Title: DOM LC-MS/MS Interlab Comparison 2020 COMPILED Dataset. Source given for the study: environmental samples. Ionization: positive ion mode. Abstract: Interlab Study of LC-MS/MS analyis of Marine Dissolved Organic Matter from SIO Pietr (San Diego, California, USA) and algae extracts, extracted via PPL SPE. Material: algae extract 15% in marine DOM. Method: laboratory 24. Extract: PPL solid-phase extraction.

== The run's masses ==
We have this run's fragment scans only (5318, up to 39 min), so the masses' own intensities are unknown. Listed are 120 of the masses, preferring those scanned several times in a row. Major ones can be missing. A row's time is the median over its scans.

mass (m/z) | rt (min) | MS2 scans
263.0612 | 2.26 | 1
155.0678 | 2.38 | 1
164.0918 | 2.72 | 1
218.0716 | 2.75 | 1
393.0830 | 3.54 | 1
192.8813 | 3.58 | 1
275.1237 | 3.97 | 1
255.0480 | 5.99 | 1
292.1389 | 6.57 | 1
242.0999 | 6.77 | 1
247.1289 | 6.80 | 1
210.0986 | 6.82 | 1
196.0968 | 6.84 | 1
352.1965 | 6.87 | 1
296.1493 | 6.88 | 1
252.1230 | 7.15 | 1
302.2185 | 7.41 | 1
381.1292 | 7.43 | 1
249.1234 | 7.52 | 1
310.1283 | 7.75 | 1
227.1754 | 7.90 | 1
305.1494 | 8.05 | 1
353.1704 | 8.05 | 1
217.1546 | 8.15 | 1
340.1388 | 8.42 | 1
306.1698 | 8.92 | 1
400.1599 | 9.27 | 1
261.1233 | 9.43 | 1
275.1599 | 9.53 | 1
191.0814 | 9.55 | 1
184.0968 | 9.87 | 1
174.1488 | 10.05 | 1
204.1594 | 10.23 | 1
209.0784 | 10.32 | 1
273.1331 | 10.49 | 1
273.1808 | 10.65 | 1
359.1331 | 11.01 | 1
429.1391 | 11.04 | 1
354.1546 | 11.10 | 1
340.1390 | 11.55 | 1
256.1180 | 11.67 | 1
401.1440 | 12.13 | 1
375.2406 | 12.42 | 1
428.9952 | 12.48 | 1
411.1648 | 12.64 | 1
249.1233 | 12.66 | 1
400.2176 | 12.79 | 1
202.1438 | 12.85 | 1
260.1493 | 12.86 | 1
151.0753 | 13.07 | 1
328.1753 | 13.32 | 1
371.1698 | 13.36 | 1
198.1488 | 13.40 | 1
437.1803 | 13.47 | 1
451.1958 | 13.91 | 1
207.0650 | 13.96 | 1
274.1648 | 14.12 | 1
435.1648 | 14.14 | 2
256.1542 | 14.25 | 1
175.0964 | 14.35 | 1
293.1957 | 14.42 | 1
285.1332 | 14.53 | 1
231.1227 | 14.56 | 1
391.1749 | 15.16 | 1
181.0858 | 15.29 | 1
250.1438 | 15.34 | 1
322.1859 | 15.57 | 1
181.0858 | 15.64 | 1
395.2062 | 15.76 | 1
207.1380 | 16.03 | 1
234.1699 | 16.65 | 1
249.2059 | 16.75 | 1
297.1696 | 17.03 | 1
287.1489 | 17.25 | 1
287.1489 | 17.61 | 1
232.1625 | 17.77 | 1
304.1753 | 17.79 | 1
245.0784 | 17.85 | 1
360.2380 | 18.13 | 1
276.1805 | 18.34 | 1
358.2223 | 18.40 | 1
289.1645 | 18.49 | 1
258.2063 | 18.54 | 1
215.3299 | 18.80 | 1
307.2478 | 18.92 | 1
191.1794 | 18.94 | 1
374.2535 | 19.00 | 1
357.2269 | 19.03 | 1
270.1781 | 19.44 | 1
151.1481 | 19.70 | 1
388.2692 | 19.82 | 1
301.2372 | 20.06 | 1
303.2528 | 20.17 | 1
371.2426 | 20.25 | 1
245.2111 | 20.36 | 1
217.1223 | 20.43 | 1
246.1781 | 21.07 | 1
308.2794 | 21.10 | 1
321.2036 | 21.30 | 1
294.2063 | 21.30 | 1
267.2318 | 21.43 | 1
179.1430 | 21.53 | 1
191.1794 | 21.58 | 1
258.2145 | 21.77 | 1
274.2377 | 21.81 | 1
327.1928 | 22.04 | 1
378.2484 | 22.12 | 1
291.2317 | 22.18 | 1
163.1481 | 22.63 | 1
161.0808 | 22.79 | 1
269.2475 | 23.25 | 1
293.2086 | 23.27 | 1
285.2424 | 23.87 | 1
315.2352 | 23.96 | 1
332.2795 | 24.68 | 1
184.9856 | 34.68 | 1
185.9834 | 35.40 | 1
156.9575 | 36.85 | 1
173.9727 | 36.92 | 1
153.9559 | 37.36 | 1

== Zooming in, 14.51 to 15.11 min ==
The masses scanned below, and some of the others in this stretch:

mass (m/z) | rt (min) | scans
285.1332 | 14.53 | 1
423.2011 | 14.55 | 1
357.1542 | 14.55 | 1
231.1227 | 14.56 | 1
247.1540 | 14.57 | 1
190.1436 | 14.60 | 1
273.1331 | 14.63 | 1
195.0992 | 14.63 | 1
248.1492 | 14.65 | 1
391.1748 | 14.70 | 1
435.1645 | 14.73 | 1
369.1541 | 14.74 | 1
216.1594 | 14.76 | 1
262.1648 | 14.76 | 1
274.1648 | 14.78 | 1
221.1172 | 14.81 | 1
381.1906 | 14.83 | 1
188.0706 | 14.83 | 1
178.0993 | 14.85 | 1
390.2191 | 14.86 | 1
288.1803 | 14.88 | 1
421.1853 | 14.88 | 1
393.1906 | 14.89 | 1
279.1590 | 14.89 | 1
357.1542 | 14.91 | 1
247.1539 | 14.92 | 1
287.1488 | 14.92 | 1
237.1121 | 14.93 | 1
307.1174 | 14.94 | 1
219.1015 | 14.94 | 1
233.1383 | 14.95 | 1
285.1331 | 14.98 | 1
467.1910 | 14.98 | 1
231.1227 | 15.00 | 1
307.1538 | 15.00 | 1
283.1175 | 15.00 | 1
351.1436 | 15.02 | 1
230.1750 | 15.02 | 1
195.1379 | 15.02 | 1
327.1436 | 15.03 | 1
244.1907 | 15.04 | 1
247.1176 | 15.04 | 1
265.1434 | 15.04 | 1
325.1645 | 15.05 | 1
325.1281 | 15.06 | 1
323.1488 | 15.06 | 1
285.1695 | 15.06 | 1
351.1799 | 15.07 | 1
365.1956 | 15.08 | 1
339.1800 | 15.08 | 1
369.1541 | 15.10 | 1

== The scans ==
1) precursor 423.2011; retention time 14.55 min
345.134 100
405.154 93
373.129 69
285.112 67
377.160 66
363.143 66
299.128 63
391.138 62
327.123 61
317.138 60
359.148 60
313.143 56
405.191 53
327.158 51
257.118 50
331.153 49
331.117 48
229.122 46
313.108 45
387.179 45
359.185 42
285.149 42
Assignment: Ion C22H31O8+, likely [M+H]+ of C22H30O8; structure open. (p = 0.92).
Fragment ions: 405.191 = C22H29O7+ (loss of H2O); 377.160 = C20H25O7+ (loss of C2H6O); 363.143 = C19H23O7+ (loss of C3H8O); 359.185 = C21H27O5+ (loss of CH2O2 + H2O); 345.134 = C19H21O6+; 327.158 = C20H23O4+; 327.123 = C19H19O5+; 317.138 = C18H21O5+ (loss of C4H10O3); 313.143 = C19H21O4+; 285.149 = C18H21O3+ (loss of C4H10O5); 257.118 = C16H17O3+ (loss of C6H14O5); 229.122 = C15H17O2+ (loss of C7H14O6)

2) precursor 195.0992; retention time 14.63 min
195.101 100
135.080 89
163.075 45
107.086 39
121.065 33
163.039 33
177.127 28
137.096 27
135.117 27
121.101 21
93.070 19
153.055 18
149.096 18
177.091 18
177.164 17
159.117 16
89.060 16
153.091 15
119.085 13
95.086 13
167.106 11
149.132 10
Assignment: Ion C9H16NaO3+, likely [M+Na]+ of C9H16O3; structure open. This ion alone may not settle the call. (p = 0.91).
Fragment ions: 195.101 = precursor; 153.091 = C9H13O2+; 137.096 = C9H13O+; 135.080 = C9H11O+; 121.101 = C9H13+; 121.065 = C8H9O+; 119.085 = C9H11+; 107.086 = C8H11+; 95.086 = C7H11+ (loss of C2H5NaO3); 93.070 = C7H9+; 89.060 = C4H9O2+ (loss of C5H7NaO)

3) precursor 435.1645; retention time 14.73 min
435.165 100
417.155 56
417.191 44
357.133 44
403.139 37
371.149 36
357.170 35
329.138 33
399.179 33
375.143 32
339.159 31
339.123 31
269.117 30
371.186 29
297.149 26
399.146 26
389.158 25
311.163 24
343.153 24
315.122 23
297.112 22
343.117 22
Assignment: Ion C22H27O9+, likely [M+H]+ of C22H26O9; structure open. (p = 0.83).
Fragment ions: 435.165 = precursor; 417.155 = C22H25O8+ (loss of H2O); 403.139 = C21H23O8+ (loss of CH4O); 375.143 = C20H23O7+ (loss of C2H4O2); 371.149 = C21H23O6+ (loss of CH2O2 + H2O); 357.170 = C21H25O5+ (loss of CH2O4); 357.133 = C20H21O6+ (loss of C2H6O3); 343.153 = C20H23O5+ (loss of C2H4O4); 343.117 = C19H19O6+ (loss of C3H8O3); 339.159 = C21H23O4+ (loss of CH4O5); 339.123 = C20H19O5+; 329.138 = C19H21O5+ (loss of C3H6O4); 315.122 = C18H19O5+ (loss of C4H8O4); 311.163 = C20H23O3+ (loss of C2H4O6); 297.149 = C19H21O3+ (loss of C3H6O6); 297.112 = C18H17O4+ (loss of C4H10O5); 269.117 = C17H17O3+ (loss of C5H10O6)

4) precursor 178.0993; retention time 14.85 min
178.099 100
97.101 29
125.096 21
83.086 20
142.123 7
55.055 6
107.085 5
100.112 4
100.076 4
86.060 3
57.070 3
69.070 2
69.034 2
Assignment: [M+H]+ of C8H16ClNO; best candidate, uncertain: 8-chlorooctanamide, NC(=O)CCCCCCCCl. (p = 0.63).
Chance of each structure for C8H16ClNO [M+H]+: 8-chlorooctanamide, NC(=O)CCCCCCCCl, p=0.63; other, p=0.37
Fragment ions: 178.099 = precursor; 142.123 = C8H16NO+ (loss of HCl); 100.112 = C6H14N+ (loss of C2H3ClO); 100.076 = C5H10NO+ (loss of C3H7Cl); 97.101 = C7H13+ (loss of CH4ClNO); 86.060 = C4H8NO+ (loss of C4H9Cl); 83.086 = C6H11+ (loss of C2H6ClNO); 69.070 = C5H9+ (loss of C3H8ClNO); 69.034 = C4H5O+; 57.070 = C4H9+ (loss of C4H8ClNO); 55.055 = C4H7+ (loss of C4H10ClNO)

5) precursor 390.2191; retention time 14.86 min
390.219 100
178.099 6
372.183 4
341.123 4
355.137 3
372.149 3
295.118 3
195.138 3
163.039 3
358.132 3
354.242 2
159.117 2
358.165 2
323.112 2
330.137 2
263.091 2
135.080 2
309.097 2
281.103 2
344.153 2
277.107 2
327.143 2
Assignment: Mass differences fit HCl to 354.242. Fragments with one fitting formula: 159.117 C12H15+, 135.080 C9H11O+.

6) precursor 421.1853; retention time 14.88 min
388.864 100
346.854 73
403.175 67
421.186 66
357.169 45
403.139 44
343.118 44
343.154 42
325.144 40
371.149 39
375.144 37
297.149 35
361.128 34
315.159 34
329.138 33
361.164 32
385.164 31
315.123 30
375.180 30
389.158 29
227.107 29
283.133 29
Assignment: Ion C22H29O8+, likely [M+H]+ of C22H28O8; structure open. (p = 0.92).
Fragment ions: 421.186 = precursor; 403.175 = C22H27O7+ (loss of H2O); 385.164 = C22H25O6+ (loss of 2 H2O); 375.180 = C21H27O6+ (loss of CH2O2); 375.144 = C20H23O7+ (loss of C2H6O); 371.149 = C21H23O6+; 361.164 = C20H25O6+ (loss of C2H4O2); 361.128 = C19H21O7+ (loss of C3H8O); 357.169 = C21H25O5+ (loss of CH2O2 + H2O); 343.154 = C20H23O5+ (loss of C2H6O3); 343.118 = C19H19O6+; 329.138 = C19H21O5+ (loss of C3H8O3); 325.144 = C20H21O4+; 315.159 = C19H23O4+ (loss of C3H6O4); 315.123 = C18H19O5+ (loss of C4H10O3); 297.149 = C19H21O3+ (loss of C3H8O5); 283.133 = C18H19O3+ (loss of C4H10O5); 227.107 = C15H15O2+ (loss of C7H14O6)

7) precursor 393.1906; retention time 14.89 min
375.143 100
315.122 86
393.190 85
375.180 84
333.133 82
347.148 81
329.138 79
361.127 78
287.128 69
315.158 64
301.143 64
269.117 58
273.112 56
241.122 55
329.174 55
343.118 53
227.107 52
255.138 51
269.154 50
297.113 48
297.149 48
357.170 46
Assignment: Ion formula C21H29O7+; adduct and structure open. (p = 0.98).
Fragment ions: 393.190 = precursor; 375.180 = C21H27O6+ (loss of H2O); 357.170 = C21H25O5+ (loss of 2 H2O); 347.148 = C19H23O6+ (loss of C2H6O); 333.133 = C18H21O6+ (loss of C3H8O); 329.174 = C20H25O4+ (loss of CH2O2 + H2O); 329.138 = C19H21O5+; 315.158 = C19H23O4+ (loss of C2H6O3); 315.122 = C18H19O5+; 301.143 = C18H21O4+ (loss of C3H8O3); 297.149 = C19H21O3+; 297.113 = C18H17O4+; 287.128 = C17H19O4+ (loss of C4H10O3); 273.112 = C16H17O4+ (loss of C5H12O3); 269.154 = C18H21O2+ (loss of C3H8O5); 255.138 = C17H19O2+ (loss of C4H10O5); 241.122 = C16H17O2+ (loss of C5H12O5); 227.107 = C15H15O2+ (loss of C6H14O5)

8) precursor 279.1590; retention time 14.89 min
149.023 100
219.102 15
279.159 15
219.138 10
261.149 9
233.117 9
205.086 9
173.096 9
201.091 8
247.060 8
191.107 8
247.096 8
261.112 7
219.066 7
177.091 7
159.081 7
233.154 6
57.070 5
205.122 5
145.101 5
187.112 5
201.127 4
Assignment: Ion C16H23O4+, likely [M+H]+ of C16H22O4; structure open. (p = 1.00). Class: Benzene and substituted derivatives.
Fragment ions: 279.159 = precursor; 261.149 = C16H21O3+ (loss of H2O); 233.154 = C15H21O2+ (loss of CH2O2); 233.117 = C14H17O3+ (loss of C2H6O); 219.138 = C14H19O2+ (loss of C2H4O2); 219.102 = C13H15O3+ (loss of C3H8O); 205.122 = C13H17O2+ (loss of C3H6O2); 205.086 = C12H13O3+ (loss of C4H10O); 201.127 = C14H17O+ (loss of C2H6O3); 201.091 = C13H13O2+; 191.107 = C12H15O2+ (loss of C4H8O2); 187.112 = C13H15O+ (loss of C3H8O3); 177.091 = C11H13O2+ (loss of C5H10O2); 173.096 = C12H13O+ (loss of C4H10O3); 159.081 = C11H11O+ (loss of C5H12O3); 149.023 = C8H5O3+ (loss of C8H18O); 145.101 = C11H13+ (loss of C5H10O4); 57.070 = C4H9+

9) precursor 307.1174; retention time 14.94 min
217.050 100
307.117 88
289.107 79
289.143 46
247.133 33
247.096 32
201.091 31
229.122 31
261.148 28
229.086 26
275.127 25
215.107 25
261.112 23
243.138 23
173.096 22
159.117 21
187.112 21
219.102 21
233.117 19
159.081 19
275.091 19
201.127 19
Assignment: Ion formula C16H19O6+; adduct and structure open. (p = 0.99).
Fragment ions: 307.117 = precursor; 289.107 = C16H17O5+ (loss of H2O); 275.091 = C15H15O5+ (loss of CH4O); 261.112 = C15H17O4+ (loss of CH2O2); 247.096 = C14H15O4+ (loss of C2H4O2); 233.117 = C14H17O3+ (loss of C2H2O3); 229.122 = C15H17O2+ (loss of CH2O4); 229.086 = C14H13O3+ (loss of C2H6O3); 219.102 = C13H15O3+ (loss of C3H4O3); 217.050 = C12H9O4+ (loss of C4H10O2); 215.107 = C14H15O2+ (loss of C2H4O4); 201.127 = C14H17O+ (loss of C2H2O5); 201.091 = C13H13O2+ (loss of C3H6O4); 187.112 = C13H15O+ (loss of C3H4O5); 173.096 = C12H13O+ (loss of C4H6O5); 159.117 = C12H15+ (loss of C4H4O6); 159.081 = C11H11O+ (loss of C5H8O5)

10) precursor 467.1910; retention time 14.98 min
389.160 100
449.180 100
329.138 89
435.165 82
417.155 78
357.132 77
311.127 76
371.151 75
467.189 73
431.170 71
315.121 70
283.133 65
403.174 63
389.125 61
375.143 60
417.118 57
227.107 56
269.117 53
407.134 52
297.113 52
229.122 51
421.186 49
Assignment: Ion C23H31O10+, likely [M+H]+ of C23H30O10; structure open. (p = 0.71).
Fragment ions: 467.189 = precursor; 449.180 = C23H29O9+ (loss of H2O); 435.165 = C22H27O9+ (loss of CH4O); 431.170 = C23H27O8+ (loss of 2 H2O); 421.186 = C22H29O8+ (loss of CH2O2); 417.155 = C22H25O8+; 407.134 = C20H23O9+ (loss of C3H8O); 403.174 = C22H27O7+ (loss of CH2O2 + H2O); 389.160 = C21H25O7+ (loss of C2H6O3); 329.138 = C19H21O5+ (loss of C4H10O5); 283.133 = C18H19O3+ (loss of C5H12O7); 269.117 = C17H17O3+ (loss of C6H14O7); 229.122 = C15H17O2+; 227.107 = C15H15O2+

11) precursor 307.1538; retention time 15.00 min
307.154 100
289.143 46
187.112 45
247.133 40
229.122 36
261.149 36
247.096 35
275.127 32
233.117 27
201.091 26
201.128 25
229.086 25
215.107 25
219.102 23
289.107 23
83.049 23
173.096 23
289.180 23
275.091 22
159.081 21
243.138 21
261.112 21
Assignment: Ion formula C17H23O5+; adduct and structure open. (p = 0.99).
Fragment ions: 307.154 = precursor; 289.143 = C17H21O4+ (loss of H2O); 261.149 = C16H21O3+ (loss of CH2O2); 261.112 = C15H17O4+ (loss of C2H6O); 247.133 = C15H19O3+ (loss of C2H4O2); 247.096 = C14H15O4+ (loss of C3H8O); 243.138 = C16H19O2+ (loss of CH2O2 + H2O); 233.117 = C14H17O3+ (loss of C3H6O2); 229.122 = C15H17O2+ (loss of C2H6O3); 229.086 = C14H13O3+; 219.102 = C13H15O3+ (loss of C4H8O2); 215.107 = C14H15O2+ (loss of C3H8O3); 201.128 = C14H17O+ (loss of C3H6O4); 201.091 = C13H13O2+ (loss of C4H10O3); 187.112 = C13H15O+ (loss of C4H8O4); 173.096 = C12H13O+ (loss of C5H10O4); 159.081 = C11H11O+ (loss of C6H12O4); 83.049 = C5H7O+

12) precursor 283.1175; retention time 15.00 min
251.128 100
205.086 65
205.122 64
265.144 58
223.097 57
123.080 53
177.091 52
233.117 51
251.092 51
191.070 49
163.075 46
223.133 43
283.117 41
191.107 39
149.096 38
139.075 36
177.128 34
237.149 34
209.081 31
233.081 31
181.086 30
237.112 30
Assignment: Ion formula C14H19O6+; adduct and structure open. (p = 1.00).
Fragment ions: 283.117 = precursor; 251.092 = C13H15O5+ (loss of CH4O); 237.112 = C13H17O4+ (loss of CH2O2); 233.081 = C13H13O4+; 223.097 = C12H15O4+ (loss of C2H4O2); 209.081 = C11H13O4+ (loss of C3H6O2); 205.122 = C13H17O2+ (loss of CH2O4); 205.086 = C12H13O3+ (loss of C2H6O3); 191.107 = C12H15O2+ (loss of C2H4O4); 191.070 = C11H11O3+ (loss of C3H8O3); 181.086 = C10H13O3+ (loss of C4H6O3); 177.128 = C12H17O+ (loss of C2H2O5); 177.091 = C11H13O2+ (loss of C3H6O4); 163.075 = C10H11O2+ (loss of C4H8O4); 149.096 = C10H13O+ (loss of C4H6O5); 139.075 = C8H11O2+ (loss of C6H8O4); 123.080 = C8H11O+ (loss of C6H8O5)

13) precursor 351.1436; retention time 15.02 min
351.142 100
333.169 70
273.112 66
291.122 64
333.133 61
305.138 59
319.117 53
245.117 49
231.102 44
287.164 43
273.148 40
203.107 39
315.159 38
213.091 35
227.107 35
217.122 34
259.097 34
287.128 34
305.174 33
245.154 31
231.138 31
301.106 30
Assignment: Ion C18H23O7+, likely [M+H]+ of C18H22O7; structure open. (p = 0.88).
Fragment ions: 351.142 = precursor; 333.133 = C18H21O6+ (loss of H2O); 305.138 = C17H21O5+ (loss of CH2O2); 301.106 = C17H17O5+; 291.122 = C16H19O5+ (loss of C2H4O2); 287.128 = C17H19O4+ (loss of CH2O2 + H2O); 273.148 = C17H21O3+ (loss of CH2O4); 273.112 = C16H17O4+ (loss of C2H6O3); 259.097 = C15H15O4+ (loss of C3H8O3); 245.154 = C16H21O2+ (loss of C2H2O5); 245.117 = C15H17O3+ (loss of C3H6O4); 231.138 = C15H19O2+ (loss of C3H4O5); 231.102 = C14H15O3+ (loss of C4H8O4); 227.107 = C15H15O2+ (loss of C3H8O5); 217.122 = C14H17O2+ (loss of C4H6O5); 213.091 = C14H13O2+ (loss of C4H10O5); 203.107 = C13H15O2+ (loss of C5H8O5)

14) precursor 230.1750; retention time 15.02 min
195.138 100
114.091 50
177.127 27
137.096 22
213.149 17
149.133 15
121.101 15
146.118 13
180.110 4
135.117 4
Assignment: Ion formula C12H24NO3+; adduct and structure open. (p = 1.00).
Fragment ions: 213.149 = C12H21O3+ (loss of NH3); 195.138 = C12H19O2+ (loss of H2O + NH3); 177.127 = C12H17O+ (loss of 2 H2O + NH3); 149.133 = C11H17+; 137.096 = C9H13O+; 135.117 = C10H15+; 121.101 = C9H13+

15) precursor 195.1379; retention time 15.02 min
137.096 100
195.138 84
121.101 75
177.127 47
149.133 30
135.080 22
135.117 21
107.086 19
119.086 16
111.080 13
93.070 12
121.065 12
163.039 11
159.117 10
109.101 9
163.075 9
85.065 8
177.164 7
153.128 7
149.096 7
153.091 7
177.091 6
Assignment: Ion formula C12H19O2+; adduct and structure open. (p = 1.00).
Fragment ions: 195.138 = precursor; 177.127 = C12H17O+ (loss of H2O); 159.117 = C12H15+ (loss of 2 H2O); 153.128 = C10H17O+ (loss of C2H2O); 153.091 = C9H13O2+ (loss of C3H6); 149.133 = C11H17+ (loss of CH2O2); 149.096 = C10H13O+ (loss of C2H6O); 137.096 = C9H13O+ (loss of C3H6O); 135.117 = C10H15+ (loss of C2H4O2); 135.080 = C9H11O+ (loss of C3H8O); 121.101 = C9H13+ (loss of C3H6O2); 121.065 = C8H9O+ (loss of C4H10O); 119.086 = C9H11+ (loss of C3H8O2); 111.080 = C7H11O+ (loss of C5H8O); 109.101 = C8H13+ (loss of C4H6O2); 107.086 = C8H11+ (loss of C4H8O2); 93.070 = C7H9+ (loss of C5H10O2); 85.065 = C5H9O+ (loss of C7H10O)

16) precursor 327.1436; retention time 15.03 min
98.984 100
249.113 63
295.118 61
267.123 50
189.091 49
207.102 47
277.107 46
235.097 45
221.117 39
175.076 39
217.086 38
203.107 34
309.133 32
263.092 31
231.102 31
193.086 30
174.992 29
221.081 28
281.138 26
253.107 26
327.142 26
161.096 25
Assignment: Ion C16H23O7+, likely [M+H]+ of C16H22O7; structure open. (p = 0.86).
Fragment ions: 327.142 = precursor; 309.133 = C16H21O6+ (loss of H2O); 295.118 = C15H19O6+ (loss of CH4O); 281.138 = C15H21O5+ (loss of CH2O2); 277.107 = C15H17O5+; 267.123 = C14H19O5+ (loss of C2H4O2); 263.092 = C14H15O5+; 253.107 = C13H17O5+ (loss of C3H6O2); 249.113 = C14H17O4+ (loss of C2H6O3); 235.097 = C13H15O4+ (loss of C3H8O3); 231.102 = C14H15O3+; 221.117 = C13H17O3+ (loss of C3H6O4); 221.081 = C12H13O4+ (loss of C4H10O3); 217.086 = C13H13O3+; 207.102 = C12H15O3+ (loss of C4H8O4); 203.107 = C13H15O2+ (loss of C3H8O5); 193.086 = C11H13O3+ (loss of C5H10O4); 189.091 = C12H13O2+ (loss of C4H10O5); 175.076 = C11H11O2+ (loss of C5H12O5); 161.096 = C11H13O+ (loss of C5H10O6)

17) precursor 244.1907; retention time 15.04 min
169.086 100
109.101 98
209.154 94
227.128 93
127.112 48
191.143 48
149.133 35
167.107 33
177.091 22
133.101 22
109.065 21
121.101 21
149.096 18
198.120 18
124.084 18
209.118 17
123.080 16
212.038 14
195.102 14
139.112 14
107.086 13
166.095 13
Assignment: Ion C13H26NO3+, likely [M+NH4]+ of C13H22O3; structure open. (p = 0.99).
Fragment ions: 209.154 = C13H21O2+ (loss of H2O + NH3); 191.143 = C13H19O+ (loss of 2 H2O + NH3); 167.107 = C10H15O2+; 149.133 = C11H17+; 149.096 = C10H13O+; 139.112 = C9H15O+ (loss of C4H11NO2); 133.101 = C10H13+; 127.112 = C8H15O+ (loss of C5H11NO2); 123.080 = C8H11O+; 121.101 = C9H13+; 109.101 = C8H13+ (loss of C5H13NO3); 109.065 = C7H9O+; 107.086 = C8H11+

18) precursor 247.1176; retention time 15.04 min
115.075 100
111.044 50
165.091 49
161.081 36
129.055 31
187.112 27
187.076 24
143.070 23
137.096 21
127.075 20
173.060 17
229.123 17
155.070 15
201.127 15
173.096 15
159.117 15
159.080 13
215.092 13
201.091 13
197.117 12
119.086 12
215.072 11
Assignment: Ion C11H19O6+, likely [M+H]+ of C11H18O6; structure open. (p = 0.87).
Fragment ions: 215.092 = C10H15O5+ (loss of CH4O); 165.091 = C10H13O2+; 161.081 = C7H13O4+ (loss of C4H6O2); 155.070 = C8H11O3+ (loss of C3H8O3); 143.070 = C7H11O3+ (loss of C4H8O3); 137.096 = C9H13O+ (loss of C2H6O5); 129.055 = C6H9O3+ (loss of C5H10O3); 127.075 = C7H11O2+ (loss of C4H8O4); 119.086 = C9H11+; 115.075 = C6H11O2+ (loss of C5H8O4); 111.044 = C6H7O2+ (loss of C5H12O4)

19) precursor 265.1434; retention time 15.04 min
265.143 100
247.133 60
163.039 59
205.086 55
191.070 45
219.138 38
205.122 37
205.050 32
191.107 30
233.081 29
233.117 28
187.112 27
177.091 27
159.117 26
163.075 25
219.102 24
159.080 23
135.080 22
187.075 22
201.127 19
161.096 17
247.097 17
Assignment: Ion formula C15H21O4+; adduct and structure open. (p = 1.00).
Fragment ions: 265.143 = precursor; 247.133 = C15H19O3+ (loss of H2O); 233.117 = C14H17O3+ (loss of CH4O); 219.138 = C14H19O2+ (loss of CH2O2); 219.102 = C13H15O3+ (loss of C2H6O); 205.122 = C13H17O2+ (loss of C2H4O2); 205.086 = C12H13O3+ (loss of C3H8O); 201.127 = C14H17O+ (loss of CH2O2 + H2O); 191.107 = C12H15O2+ (loss of C3H6O2); 191.070 = C11H11O3+ (loss of C4H10O); 187.112 = C13H15O+ (loss of C2H6O3); 187.075 = C12H11O2+; 177.091 = C11H13O2+ (loss of C4H8O2); 163.075 = C10H11O2+ (loss of C5H10O2); 163.039 = C9H7O3+ (loss of C6H14O); 161.096 = C11H13O+ (loss of C4H8O3); 159.117 = C12H15+ (loss of C3H6O4); 159.080 = C11H11O+ (loss of C4H10O3); 135.080 = C9H11O+ (loss of C6H10O3)

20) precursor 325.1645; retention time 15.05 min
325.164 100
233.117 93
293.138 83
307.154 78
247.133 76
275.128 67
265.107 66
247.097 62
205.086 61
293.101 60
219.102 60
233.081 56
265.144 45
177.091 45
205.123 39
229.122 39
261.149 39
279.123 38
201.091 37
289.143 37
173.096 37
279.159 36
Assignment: Ion C17H25O6+, likely [M+H]+ of C17H24O6; structure open. (p = 0.86).
Fragment ions: 325.164 = precursor; 307.154 = C17H23O5+ (loss of H2O); 293.138 = C16H21O5+ (loss of CH4O); 289.143 = C17H21O4+ (loss of 2 H2O); 279.159 = C16H23O4+ (loss of CH2O2); 279.123 = C15H19O5+ (loss of C2H6O); 275.128 = C16H19O4+; 265.144 = C15H21O4+ (loss of C2H4O2); 265.107 = C14H17O5+ (loss of C3H8O); 261.149 = C16H21O3+ (loss of CH2O2 + H2O); 247.133 = C15H19O3+ (loss of C2H6O3); 247.097 = C14H15O4+; 233.117 = C14H17O3+ (loss of C3H8O3); 229.122 = C15H17O2+; 219.102 = C13H15O3+ (loss of C4H10O3); 205.123 = C13H17O2+ (loss of C4H8O4); 205.086 = C12H13O3+ (loss of C5H12O3); 177.091 = C11H13O2+ (loss of C6H12O4); 173.096 = C12H13O+ (loss of C5H12O5)

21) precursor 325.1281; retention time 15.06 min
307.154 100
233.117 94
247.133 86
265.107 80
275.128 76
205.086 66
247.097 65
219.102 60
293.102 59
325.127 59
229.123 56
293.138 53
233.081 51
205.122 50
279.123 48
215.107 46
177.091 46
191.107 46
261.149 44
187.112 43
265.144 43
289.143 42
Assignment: Ion formula C16H21O7+; adduct and structure open. (p = 1.00).
Fragment ions: 325.127 = precursor; 293.102 = C15H17O6+ (loss of CH4O); 279.123 = C15H19O5+ (loss of CH2O2); 265.107 = C14H17O5+ (loss of C2H4O2); 247.133 = C15H19O3+ (loss of CH2O4); 247.097 = C14H15O4+ (loss of C2H6O3); 233.117 = C14H17O3+ (loss of C2H4O4); 233.081 = C13H13O4+ (loss of C3H8O3); 229.123 = C15H17O2+ (loss of CH4O5); 219.102 = C13H15O3+ (loss of C3H6O4); 215.107 = C14H15O2+ (loss of C2H6O5); 205.122 = C13H17O2+ (loss of C3H4O5); 205.086 = C12H13O3+ (loss of C4H8O4); 191.107 = C12H15O2+ (loss of C4H6O5); 187.112 = C13H15O+ (loss of C3H6O6); 177.091 = C11H13O2+ (loss of C5H8O5)

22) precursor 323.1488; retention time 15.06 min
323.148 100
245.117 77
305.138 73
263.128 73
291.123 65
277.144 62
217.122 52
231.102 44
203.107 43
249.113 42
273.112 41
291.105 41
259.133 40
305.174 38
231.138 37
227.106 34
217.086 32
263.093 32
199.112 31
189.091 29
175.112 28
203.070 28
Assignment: Ion formula C17H23O6+; adduct and structure open. (p = 1.00).
Fragment ions: 323.148 = precursor; 305.138 = C17H21O5+ (loss of H2O); 291.123 = C16H19O5+ (loss of CH4O); 277.144 = C16H21O4+ (loss of CH2O2); 273.112 = C16H17O4+; 263.128 = C15H19O4+ (loss of C2H4O2); 259.133 = C16H19O3+ (loss of CH2O2 + H2O); 249.113 = C14H17O4+ (loss of C3H6O2); 245.117 = C15H17O3+ (loss of C2H6O3); 231.138 = C15H19O2+ (loss of C2H4O4); 231.102 = C14H15O3+ (loss of C3H8O3); 227.106 = C15H15O2+; 217.122 = C14H17O2+ (loss of C3H6O4); 217.086 = C13H13O3+ (loss of C4H10O3); 203.107 = C13H15O2+ (loss of C4H8O4); 203.070 = C12H11O3+ (loss of C5H12O3); 199.112 = C14H15O+ (loss of C3H8O5); 189.091 = C12H13O2+ (loss of C5H10O4); 175.112 = C12H15O+ (loss of C5H8O5)

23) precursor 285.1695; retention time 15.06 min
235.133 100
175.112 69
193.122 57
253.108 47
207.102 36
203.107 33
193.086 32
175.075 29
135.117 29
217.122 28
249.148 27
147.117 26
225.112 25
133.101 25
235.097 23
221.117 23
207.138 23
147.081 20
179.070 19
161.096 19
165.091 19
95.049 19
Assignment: Ion C15H25O5+, likely [M+H]+ of C15H24O5; structure open. (p = 0.90).
Fragment ions: 249.148 = C15H21O3+ (loss of 2 H2O); 235.133 = C14H19O3+; 225.112 = C12H17O4+ (loss of C3H8O); 221.117 = C13H17O3+; 217.122 = C14H17O2+; 207.138 = C13H19O2+ (loss of C2H6O3); 207.102 = C12H15O3+; 203.107 = C13H15O2+; 193.122 = C12H17O2+ (loss of C3H8O3); 175.112 = C12H15O+; 165.091 = C10H13O2+ (loss of C5H12O3); 147.117 = C11H15+ (loss of C4H10O5); 147.081 = C10H11O+; 135.117 = C10H15+ (loss of C5H10O5); 133.101 = C10H13+ (loss of C5H12O5); 95.049 = C6H7O+ (loss of C9H18O4)

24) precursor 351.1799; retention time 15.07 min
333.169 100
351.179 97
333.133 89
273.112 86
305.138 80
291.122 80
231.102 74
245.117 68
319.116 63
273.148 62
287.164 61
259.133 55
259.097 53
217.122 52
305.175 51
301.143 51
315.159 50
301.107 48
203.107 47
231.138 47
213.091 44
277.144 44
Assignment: Ion C19H27O6+, likely [M+H]+ of C19H26O6; structure open. (p = 0.72).
Fragment ions: 351.179 = precursor; 333.169 = C19H25O5+ (loss of H2O); 315.159 = C19H23O4+ (loss of 2 H2O); 305.175 = C18H25O4+ (loss of CH2O2); 305.138 = C17H21O5+ (loss of C2H6O); 301.143 = C18H21O4+; 291.122 = C16H19O5+ (loss of C3H8O); 287.164 = C18H23O3+ (loss of CH2O2 + H2O); 277.144 = C16H21O4+ (loss of C3H6O2); 273.148 = C17H21O3+ (loss of C2H6O3); 273.112 = C16H17O4+; 259.133 = C16H19O3+ (loss of C3H8O3); 245.117 = C15H17O3+ (loss of C4H10O3); 231.138 = C15H19O2+ (loss of C4H8O4); 231.102 = C14H15O3+ (loss of C5H12O3); 217.122 = C14H17O2+ (loss of C5H10O4); 203.107 = C13H15O2+ (loss of C6H12O4)

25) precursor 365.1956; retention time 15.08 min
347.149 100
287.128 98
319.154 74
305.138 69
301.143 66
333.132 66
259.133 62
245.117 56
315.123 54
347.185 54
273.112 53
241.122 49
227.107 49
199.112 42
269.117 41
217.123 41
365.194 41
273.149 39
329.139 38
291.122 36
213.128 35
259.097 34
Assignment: Ion C20H29O6+, likely [M+H]+ of C20H28O6; structure open. (p = 0.88).
Fragment ions: 365.194 = precursor; 347.185 = C20H27O5+ (loss of H2O); 319.154 = C18H23O5+ (loss of C2H6O); 305.138 = C17H21O5+ (loss of C3H8O); 301.143 = C18H21O4+; 291.122 = C16H19O5+ (loss of C4H10O); 287.128 = C17H19O4+; 273.149 = C17H21O3+ (loss of C3H8O3); 269.117 = C17H17O3+; 259.133 = C16H19O3+ (loss of C4H10O3); 245.117 = C15H17O3+ (loss of C5H12O3); 217.123 = C14H17O2+ (loss of C6H12O4); 213.128 = C15H17O+ (loss of C5H12O5); 199.112 = C14H15O+ (loss of C6H14O5)

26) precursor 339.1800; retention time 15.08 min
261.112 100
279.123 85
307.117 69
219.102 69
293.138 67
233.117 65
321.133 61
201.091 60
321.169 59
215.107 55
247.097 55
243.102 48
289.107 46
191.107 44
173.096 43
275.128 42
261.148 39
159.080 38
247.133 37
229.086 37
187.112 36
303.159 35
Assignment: Ion C18H27O6+, likely [M+H]+ of C18H26O6; structure open. (p = 0.85).
Fragment ions: 321.169 = C18H25O5+ (loss of H2O); 303.159 = C18H23O4+ (loss of 2 H2O); 293.138 = C16H21O5+ (loss of C2H6O); 279.123 = C15H19O5+ (loss of C3H8O); 275.128 = C16H19O4+; 261.148 = C16H21O3+ (loss of C2H6O3); 261.112 = C15H17O4+; 247.133 = C15H19O3+ (loss of C3H8O3); 243.102 = C15H15O3+; 233.117 = C14H17O3+ (loss of C4H10O3); 219.102 = C13H15O3+ (loss of C5H12O3); 191.107 = C12H15O2+ (loss of C6H12O4); 187.112 = C13H15O+ (loss of C5H12O5); 173.096 = C12H13O+ (loss of C6H14O5); 159.080 = C11H11O+ (loss of C7H16O5)

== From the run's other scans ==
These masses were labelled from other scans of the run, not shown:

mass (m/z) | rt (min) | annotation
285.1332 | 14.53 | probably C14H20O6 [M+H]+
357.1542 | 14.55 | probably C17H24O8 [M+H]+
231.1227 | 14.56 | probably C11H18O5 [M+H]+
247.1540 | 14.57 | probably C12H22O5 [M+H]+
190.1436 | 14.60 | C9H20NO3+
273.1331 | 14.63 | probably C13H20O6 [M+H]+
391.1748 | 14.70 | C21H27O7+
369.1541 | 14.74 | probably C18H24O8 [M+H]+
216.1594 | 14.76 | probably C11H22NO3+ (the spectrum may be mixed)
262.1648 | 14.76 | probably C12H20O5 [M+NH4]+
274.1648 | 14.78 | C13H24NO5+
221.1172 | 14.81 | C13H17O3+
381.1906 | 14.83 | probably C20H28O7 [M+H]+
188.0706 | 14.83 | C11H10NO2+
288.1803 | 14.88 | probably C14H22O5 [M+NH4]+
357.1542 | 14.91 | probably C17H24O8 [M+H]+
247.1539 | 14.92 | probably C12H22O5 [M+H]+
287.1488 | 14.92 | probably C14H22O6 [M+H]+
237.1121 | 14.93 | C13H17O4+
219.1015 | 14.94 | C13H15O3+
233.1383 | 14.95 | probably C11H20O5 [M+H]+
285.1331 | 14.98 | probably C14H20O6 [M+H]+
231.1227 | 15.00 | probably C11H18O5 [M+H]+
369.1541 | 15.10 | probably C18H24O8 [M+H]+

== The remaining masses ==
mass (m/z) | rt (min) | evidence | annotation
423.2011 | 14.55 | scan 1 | probably C22H30O8 [M+H]+
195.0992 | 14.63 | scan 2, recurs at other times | probably C9H16O3 [M+Na]+ (perhaps background, or a peak's tail)
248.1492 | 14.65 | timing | probably [M+NH4]+ of the molecule that gives 231.1227 (C11H18O5)
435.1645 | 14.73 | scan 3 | probably C22H26O9 [M+H]+
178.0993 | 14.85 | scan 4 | tentatively 8-chlorooctanamide, C8H16ClNO [M+H]+
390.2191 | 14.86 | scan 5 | unassigned
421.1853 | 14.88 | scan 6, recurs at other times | probably C22H28O8 [M+H]+ (perhaps background, or a peak's tail)
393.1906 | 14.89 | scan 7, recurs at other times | C21H29O7+ (perhaps background, or a peak's tail)
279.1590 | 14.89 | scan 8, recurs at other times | probably C16H22O4 [M+H]+ (perhaps background, or a peak's tail)
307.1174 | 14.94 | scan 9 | C16H19O6+
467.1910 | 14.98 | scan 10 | probably C23H30O10 [M+H]+
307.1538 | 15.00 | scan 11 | C17H23O5+
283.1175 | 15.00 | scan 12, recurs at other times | C14H19O6+ (perhaps background, or a peak's tail)
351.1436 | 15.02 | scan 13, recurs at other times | probably C18H22O7 [M+H]+ (perhaps background, or a peak's tail)
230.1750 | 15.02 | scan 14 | C12H24NO3+
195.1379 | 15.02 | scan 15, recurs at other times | C12H19O2+ (perhaps background, or a peak's tail)
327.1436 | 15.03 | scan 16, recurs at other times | probably C16H22O7 [M+H]+ (perhaps background, or a peak's tail)
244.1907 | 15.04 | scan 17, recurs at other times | probably C13H22O3 [M+NH4]+ (perhaps background, or a peak's tail)
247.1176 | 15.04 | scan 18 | probably C11H18O6 [M+H]+
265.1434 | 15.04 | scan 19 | C15H21O4+
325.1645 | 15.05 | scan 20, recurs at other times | probably C17H24O6 [M+H]+ (perhaps background, or a peak's tail)
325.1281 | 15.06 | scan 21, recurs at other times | C16H21O7+ (perhaps background, or a peak's tail)
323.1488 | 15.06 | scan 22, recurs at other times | C17H23O6+ (perhaps background, or a peak's tail)
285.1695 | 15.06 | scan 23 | probably C15H24O5 [M+H]+
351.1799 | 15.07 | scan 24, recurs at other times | probably C19H26O6 [M+H]+ (perhaps background, or a peak's tail)
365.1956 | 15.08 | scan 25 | probably C20H28O6 [M+H]+
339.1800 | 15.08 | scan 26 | probably C18H26O6 [M+H]+

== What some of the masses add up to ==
- At 14.56 min, 2 masses probably come from one molecule, C11H18O5: 231.1227 [M+H]+ and 248.1492 [M+NH4]+.